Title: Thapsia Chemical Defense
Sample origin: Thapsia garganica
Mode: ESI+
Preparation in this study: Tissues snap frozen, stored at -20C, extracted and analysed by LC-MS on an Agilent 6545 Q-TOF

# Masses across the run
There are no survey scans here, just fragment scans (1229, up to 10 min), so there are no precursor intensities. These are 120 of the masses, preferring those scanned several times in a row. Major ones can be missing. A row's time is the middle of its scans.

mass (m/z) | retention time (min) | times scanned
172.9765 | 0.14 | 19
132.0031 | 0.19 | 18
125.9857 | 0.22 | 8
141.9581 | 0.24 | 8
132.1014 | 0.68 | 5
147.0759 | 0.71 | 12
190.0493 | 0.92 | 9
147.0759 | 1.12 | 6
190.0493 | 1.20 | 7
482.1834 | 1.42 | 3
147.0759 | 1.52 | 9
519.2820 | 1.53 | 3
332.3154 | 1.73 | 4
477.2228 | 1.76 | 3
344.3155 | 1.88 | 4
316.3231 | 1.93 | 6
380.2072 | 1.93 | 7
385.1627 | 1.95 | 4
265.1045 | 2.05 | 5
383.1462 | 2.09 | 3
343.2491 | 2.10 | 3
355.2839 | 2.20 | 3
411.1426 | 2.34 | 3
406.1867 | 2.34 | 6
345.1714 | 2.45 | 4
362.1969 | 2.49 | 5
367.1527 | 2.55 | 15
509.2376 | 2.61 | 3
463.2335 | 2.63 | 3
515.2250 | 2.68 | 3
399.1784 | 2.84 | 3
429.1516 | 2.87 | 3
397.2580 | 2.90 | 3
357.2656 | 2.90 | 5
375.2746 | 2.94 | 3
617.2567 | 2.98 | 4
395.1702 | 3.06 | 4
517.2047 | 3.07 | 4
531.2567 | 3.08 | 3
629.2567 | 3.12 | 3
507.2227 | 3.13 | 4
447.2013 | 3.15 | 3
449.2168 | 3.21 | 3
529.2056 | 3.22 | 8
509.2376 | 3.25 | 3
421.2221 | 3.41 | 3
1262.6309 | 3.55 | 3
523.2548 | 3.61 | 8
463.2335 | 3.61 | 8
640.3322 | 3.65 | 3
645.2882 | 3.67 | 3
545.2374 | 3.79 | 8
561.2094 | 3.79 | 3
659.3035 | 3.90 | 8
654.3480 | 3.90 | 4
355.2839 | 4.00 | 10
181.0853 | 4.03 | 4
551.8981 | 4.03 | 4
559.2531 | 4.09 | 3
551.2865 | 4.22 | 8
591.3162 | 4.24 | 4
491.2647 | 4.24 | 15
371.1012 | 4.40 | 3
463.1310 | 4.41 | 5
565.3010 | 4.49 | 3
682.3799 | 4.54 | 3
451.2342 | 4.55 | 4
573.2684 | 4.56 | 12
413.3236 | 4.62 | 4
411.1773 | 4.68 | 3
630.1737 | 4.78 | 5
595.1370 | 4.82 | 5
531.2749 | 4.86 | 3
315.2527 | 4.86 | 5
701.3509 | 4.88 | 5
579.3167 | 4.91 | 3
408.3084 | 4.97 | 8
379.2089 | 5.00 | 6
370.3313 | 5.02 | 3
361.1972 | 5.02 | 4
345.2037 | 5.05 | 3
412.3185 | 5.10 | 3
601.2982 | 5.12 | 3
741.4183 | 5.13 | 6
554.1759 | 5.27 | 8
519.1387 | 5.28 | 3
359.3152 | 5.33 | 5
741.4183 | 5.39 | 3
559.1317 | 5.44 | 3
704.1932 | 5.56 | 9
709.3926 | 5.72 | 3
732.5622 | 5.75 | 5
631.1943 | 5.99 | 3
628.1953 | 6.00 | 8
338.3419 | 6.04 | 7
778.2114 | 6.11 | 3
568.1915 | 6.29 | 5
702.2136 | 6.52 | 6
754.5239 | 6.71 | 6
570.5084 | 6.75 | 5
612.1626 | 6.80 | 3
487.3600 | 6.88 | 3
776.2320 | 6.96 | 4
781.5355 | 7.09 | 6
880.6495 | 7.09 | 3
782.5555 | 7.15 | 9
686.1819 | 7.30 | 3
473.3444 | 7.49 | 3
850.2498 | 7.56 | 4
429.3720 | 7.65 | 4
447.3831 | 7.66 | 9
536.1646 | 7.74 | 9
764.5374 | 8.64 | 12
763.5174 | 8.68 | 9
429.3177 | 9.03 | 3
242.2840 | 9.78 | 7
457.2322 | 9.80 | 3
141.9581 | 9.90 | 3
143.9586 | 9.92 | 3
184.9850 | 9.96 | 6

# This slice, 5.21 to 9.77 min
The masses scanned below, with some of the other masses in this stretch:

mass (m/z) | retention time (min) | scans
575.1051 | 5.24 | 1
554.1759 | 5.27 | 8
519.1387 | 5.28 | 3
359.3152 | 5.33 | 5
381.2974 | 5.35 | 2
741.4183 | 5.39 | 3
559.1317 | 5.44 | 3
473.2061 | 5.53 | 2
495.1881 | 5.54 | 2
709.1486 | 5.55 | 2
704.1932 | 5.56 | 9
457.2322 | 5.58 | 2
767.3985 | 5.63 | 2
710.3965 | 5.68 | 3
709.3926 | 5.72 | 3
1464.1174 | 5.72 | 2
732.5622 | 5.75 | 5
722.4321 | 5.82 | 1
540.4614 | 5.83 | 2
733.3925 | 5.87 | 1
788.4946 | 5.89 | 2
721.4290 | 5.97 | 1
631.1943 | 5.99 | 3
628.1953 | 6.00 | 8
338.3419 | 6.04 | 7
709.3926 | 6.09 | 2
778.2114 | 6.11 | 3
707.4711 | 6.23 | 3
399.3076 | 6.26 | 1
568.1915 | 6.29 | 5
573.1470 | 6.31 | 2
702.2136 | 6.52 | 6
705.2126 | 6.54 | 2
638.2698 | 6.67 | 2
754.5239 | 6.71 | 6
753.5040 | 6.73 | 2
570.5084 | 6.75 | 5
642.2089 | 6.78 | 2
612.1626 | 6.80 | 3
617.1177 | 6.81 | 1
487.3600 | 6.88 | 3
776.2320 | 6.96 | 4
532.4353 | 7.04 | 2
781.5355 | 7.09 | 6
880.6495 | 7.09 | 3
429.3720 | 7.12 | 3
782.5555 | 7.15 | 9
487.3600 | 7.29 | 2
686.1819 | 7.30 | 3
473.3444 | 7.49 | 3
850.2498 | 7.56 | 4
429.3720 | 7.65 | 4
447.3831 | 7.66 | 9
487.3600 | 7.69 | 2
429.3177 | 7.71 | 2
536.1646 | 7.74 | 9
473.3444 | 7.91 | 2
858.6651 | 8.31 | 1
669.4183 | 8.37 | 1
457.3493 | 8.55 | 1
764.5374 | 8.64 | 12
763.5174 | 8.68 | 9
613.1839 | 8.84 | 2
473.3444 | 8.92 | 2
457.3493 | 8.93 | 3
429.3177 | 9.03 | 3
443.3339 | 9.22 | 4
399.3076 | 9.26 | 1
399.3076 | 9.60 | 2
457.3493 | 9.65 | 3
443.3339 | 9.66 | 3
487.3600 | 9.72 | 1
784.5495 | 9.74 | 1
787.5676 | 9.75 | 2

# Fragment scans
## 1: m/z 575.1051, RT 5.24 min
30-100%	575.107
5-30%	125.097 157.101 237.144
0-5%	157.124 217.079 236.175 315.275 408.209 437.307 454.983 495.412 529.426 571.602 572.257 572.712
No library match. No confident formula. Small ions: 157.101 C12H13+, 125.097 C8H13O+.

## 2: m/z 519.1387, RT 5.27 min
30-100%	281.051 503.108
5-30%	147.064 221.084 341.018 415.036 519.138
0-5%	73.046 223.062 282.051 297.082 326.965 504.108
Reads as siloxane background ion.

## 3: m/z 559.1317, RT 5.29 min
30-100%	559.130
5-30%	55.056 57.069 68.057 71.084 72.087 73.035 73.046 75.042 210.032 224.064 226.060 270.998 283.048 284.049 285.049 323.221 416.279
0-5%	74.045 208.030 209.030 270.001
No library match. No confident formula. Small ions: 71.084 C5H11+, 57.069 C4H9+.

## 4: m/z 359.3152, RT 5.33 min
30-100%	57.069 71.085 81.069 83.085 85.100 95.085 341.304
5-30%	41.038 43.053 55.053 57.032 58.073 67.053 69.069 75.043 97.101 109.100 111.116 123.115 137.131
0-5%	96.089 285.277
Lipid MG 18:0 (C21H42O4, [M+H]+), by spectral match. Belongs to monoacylglycerol.
Annotated peaks:
341.304 = C21H41O3+ (H2O lost)
285.277 = C18H37O2+ (C3H6O2 lost)
137.131 = C10H17+
123.115 = C9H15+
111.116 = C8H15+
109.100 = C8H13+
97.101 = C7H13+
95.085 = C7H11+
85.100 = C6H13+
83.085 = C6H11+
81.069 = C6H9+
75.043 = C3H7O2+
71.085 = C5H11+
69.069 = C5H9+
67.053 = C5H7+
57.069 = C4H9+
57.032 = C3H5O+
55.053 = C4H7+

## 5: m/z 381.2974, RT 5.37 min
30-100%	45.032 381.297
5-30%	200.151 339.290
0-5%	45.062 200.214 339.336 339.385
Elutes with scan 4, and together they fit one molecule, C21H42O4, as [M+H]+ there and [M+Na]+ here. That would make the ion C21H42NaO4+.

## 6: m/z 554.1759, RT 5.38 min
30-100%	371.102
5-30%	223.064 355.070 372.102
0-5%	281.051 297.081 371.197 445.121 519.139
Reads as siloxane background ion.

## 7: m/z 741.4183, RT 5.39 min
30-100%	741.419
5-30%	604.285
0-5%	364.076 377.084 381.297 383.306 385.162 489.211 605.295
Ion formula probably C40H62NaO11+.

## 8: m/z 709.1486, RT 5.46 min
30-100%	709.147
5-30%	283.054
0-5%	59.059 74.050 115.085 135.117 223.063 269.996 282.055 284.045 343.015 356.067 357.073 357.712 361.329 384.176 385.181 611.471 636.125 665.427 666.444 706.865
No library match. No confident formula. Small ions: 135.117 C10H15+, 59.059 C2H7N2+.

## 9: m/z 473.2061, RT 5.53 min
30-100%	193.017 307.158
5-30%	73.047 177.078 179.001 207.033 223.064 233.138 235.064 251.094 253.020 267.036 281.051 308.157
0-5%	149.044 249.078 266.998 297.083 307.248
A weak lead: LPA 18:2, C21H39O7P, [M+K]+. This ion alone may not settle the call.

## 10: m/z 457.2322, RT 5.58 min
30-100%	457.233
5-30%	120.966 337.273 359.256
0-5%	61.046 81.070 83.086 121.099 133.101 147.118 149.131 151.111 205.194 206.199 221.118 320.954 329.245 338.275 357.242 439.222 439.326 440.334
Comes out with scan 9, and the two masses fit one molecule, C21H39O7P, as [M+K]+ there and [M+Na]+ here. The ion is then C21H39NaO7P+.

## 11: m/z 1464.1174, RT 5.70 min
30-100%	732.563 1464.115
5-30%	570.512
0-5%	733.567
Ion formula probably C80H155N2O20+. This ion alone may not settle the call. Much of the strong signal is not assigned to this ion.

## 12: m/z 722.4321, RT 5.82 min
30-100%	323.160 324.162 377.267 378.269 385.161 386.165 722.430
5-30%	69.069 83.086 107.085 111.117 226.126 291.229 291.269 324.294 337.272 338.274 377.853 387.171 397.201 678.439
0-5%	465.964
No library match. No confident formula. Losses from the precursor: CO2 to 678.439. Small ions: 111.117 C8H15+, 107.085 C8H11+, 83.086 C6H11+, 69.069 C5H9+.

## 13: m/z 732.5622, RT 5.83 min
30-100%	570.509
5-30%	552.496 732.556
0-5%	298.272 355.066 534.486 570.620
Lipid HexCer 34:1;O4 (C40H77NO10, [M+H]+); chains and positions are not fixed.
Annotated peaks:
732.556 = precursor
570.509 = C34H68NO5+ (C6H10O5 lost)
552.496 = C34H66NO4+ (C6H12O6 lost)

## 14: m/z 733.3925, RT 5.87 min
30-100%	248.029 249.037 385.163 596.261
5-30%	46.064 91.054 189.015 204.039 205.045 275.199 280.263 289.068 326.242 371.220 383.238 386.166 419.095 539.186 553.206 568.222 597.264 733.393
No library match. No confident formula. Small ions: 91.054 C7H7+, 46.064 C2H8N+.

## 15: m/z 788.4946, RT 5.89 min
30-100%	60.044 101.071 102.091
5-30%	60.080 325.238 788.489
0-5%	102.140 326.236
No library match. No confident formula. Small ions: 101.071 C4H9N2O+, 60.080 C3H10N+, 60.044 C2H6NO+.

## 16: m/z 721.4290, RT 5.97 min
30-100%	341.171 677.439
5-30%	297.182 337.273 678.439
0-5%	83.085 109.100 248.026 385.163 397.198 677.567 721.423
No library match. Tentative formulas, best first: C43H61O9+, score 0.26. Losses from the precursor: CO2 to 677.439.

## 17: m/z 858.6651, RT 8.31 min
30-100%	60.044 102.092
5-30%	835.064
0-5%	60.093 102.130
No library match. No confident formula. Small ions: 102.092 C5H12NO+, 60.044 C2H6NO+.

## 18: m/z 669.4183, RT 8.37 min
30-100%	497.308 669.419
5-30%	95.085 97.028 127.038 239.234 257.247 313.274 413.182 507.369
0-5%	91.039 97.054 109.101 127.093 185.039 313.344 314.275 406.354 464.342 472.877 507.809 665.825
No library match. No confident formula. Small ions: 109.101 C8H13+, 91.039 C3H7O3+.

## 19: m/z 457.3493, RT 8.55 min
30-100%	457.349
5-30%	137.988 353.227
Ion formula probably C24H50NaO6+. A better scan would help confirm this.

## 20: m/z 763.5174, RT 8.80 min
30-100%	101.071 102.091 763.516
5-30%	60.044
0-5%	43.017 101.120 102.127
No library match. No confident formula. Small ions: 101.071 C4H9N2O+, 60.044 C2H6NO+.

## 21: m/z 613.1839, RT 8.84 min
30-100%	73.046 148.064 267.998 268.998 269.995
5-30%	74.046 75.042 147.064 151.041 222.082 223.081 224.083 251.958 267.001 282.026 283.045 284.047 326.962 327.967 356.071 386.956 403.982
Reads as siloxane background ion. A better scan would help confirm this.

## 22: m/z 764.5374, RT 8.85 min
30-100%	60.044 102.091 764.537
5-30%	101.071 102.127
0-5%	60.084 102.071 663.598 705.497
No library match. No confident formula. Small ions: 102.127 C6H16N+, 101.071 C4H9N2O+, 60.044 C2H6NO+.

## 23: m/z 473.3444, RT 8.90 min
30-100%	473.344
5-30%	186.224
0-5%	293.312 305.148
Ion formula probably C24H50NaO7+. A better scan would help confirm this.

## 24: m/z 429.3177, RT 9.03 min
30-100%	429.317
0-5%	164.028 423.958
Ion formula probably C22H46NaO6+. A better scan would help confirm this.

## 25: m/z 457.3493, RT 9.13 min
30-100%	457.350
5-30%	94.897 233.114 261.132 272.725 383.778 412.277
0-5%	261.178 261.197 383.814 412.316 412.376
Ion formula probably C24H50NaO6+. A better scan would help confirm this.

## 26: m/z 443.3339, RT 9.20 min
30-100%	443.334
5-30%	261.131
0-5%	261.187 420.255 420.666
Ion formula probably C23H48NaO6+. Class: Organooxygen compounds.
Candidates for C23H48O6 [M+Na]+, with the chance of each:
2-[2-[2-[2-(2-tridecoxyethoxy)ethoxy]ethoxy]ethoxy]ethanol, CCCCCCCCCCCCCOCCOCCOCCOCCOCCO (0.28)
CC(C)CCCCCCCCCCOCCOCCOCCOCCOCCO (0.04)
not listed (0.68)
Annotated peaks:
443.334 = precursor
261.131 = C10H22NaO6+ (C13H26 lost)

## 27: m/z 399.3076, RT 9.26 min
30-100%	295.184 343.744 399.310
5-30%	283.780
Ion formula probably C21H44NaO5+. A better scan would help confirm this. Much of the strong signal is not assigned to this ion.

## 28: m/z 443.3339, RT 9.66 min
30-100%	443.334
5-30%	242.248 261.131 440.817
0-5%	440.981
Ion formula probably C23H48NaO6+. A better scan would help confirm this.

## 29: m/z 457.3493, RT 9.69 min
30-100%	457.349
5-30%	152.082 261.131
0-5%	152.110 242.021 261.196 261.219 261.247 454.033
Ion C24H50NaO6+, likely [M+Na]+ of C24H50O6; structure open. Class: Organooxygen compounds. A better scan would help confirm this.
Candidates for C24H50O6 [M+Na]+, with the chance of each:
CCCCCCCCCCCCCCOCCOCCOCCOCCOCCO (0.28)
not listed (0.72)
Annotated peaks:
457.349 = precursor
261.131 = C10H22NaO6+ (C14H28 lost)
152.082 = C9H12O2+•

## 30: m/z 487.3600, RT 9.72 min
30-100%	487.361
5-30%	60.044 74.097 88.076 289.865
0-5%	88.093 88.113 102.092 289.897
Ion formula probably C25H52NaO7+. A better scan would help confirm this.

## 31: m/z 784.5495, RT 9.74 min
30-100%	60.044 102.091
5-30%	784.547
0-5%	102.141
Ion formula probably C43H79NO9P+.
Annotated peaks:
784.547 = precursor
102.091 = C5H12NO+
60.044 = C2H6NO+

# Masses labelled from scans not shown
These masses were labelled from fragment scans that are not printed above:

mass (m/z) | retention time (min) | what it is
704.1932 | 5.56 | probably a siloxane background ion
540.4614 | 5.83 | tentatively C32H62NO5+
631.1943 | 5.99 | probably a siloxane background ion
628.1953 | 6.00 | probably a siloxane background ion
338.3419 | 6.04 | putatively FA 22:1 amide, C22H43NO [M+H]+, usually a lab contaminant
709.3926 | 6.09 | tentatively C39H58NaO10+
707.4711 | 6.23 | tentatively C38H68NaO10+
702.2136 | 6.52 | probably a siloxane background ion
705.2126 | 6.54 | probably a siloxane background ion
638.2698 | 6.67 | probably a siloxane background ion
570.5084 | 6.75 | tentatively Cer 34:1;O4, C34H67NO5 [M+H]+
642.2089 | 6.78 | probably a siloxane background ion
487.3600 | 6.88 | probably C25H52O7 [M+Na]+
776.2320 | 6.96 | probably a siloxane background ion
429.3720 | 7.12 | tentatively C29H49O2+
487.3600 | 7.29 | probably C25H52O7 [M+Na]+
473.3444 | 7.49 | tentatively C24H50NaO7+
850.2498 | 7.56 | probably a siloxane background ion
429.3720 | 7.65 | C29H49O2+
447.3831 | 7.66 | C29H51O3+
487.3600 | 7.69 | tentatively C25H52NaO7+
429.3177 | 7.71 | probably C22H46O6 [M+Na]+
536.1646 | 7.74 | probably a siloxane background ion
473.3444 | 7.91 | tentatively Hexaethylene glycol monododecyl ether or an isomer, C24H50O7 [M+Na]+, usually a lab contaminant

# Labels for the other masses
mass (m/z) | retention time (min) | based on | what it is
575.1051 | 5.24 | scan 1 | not assigned
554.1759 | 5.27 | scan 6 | probably a siloxane background ion
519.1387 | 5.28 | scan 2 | probably a siloxane background ion
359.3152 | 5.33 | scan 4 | putatively MG 18:0, C21H42O4 [M+H]+
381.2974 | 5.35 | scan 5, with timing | probably [M+Na]+ of the molecule that gives 359.3152 (putatively MG 18:0)
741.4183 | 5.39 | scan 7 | tentatively C40H62NaO11+
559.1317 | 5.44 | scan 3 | not assigned
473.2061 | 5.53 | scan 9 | tentatively LPA 18:2, C21H39O7P [M+K]+
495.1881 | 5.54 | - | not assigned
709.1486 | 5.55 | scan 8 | not assigned
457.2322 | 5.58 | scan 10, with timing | probably [M+Na]+ of the molecule that gives 473.2061 (tentatively LPA 18:2)
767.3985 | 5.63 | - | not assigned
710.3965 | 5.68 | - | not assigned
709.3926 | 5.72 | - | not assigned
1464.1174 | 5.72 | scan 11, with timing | probably [2M+H]+ of the molecule that gives 732.5622 (HexCer 34:1;O4)
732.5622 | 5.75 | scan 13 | HexCer 34:1;O4, C40H77NO10 [M+H]+
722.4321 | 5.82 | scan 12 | not assigned
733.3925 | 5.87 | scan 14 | not assigned
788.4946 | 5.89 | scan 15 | not assigned
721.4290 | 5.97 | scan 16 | not assigned
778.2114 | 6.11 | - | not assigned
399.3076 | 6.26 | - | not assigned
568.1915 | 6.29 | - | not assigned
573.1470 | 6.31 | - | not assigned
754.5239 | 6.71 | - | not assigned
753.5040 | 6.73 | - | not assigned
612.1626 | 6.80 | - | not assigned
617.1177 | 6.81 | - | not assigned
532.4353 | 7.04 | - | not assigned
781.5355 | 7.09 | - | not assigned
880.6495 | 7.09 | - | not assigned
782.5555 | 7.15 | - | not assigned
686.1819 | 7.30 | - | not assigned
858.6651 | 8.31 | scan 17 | not assigned
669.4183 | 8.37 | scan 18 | not assigned
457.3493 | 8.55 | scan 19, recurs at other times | tentatively C24H50NaO6+ (perhaps background, or a peak's tail)
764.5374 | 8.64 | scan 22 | not assigned
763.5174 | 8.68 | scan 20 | not assigned
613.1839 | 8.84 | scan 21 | probably a siloxane background ion
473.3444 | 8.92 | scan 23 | tentatively C24H50NaO7+
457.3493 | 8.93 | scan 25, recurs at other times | tentatively C24H50NaO6+ (perhaps background, or a peak's tail)
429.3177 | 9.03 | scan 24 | tentatively C22H46NaO6+
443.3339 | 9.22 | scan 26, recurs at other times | tentatively C23H48NaO6+ (perhaps background, or a peak's tail)
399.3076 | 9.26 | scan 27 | tentatively C21H44NaO5+ (the spectrum may be mixed)
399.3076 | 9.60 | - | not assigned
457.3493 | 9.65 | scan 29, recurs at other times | probably C24H50O6 [M+Na]+ (perhaps background, or a peak's tail)
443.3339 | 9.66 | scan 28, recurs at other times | tentatively C23H48NaO6+ (perhaps background, or a peak's tail)
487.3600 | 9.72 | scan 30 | tentatively C25H52NaO7+
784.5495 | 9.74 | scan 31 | tentatively C43H79NO9P+
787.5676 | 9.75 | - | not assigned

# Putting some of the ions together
- At 5.33 min, 2 masses probably come from one molecule, putatively MG 18:0 (C21H42O4): 359.3152 [M+H]+ and 381.2974 [M+Na]+.
- At 5.53 min, 2 masses probably come from one molecule, tentatively LPA 18:2 (C21H39O7P): 473.2061 [M+K]+ and 457.2322 [M+Na]+.
- At 5.75 min, 2 masses probably come from one molecule, HexCer 34:1;O4 (C40H77NO10): 732.5622 [M+H]+ and 1464.1174 [2M+H]+.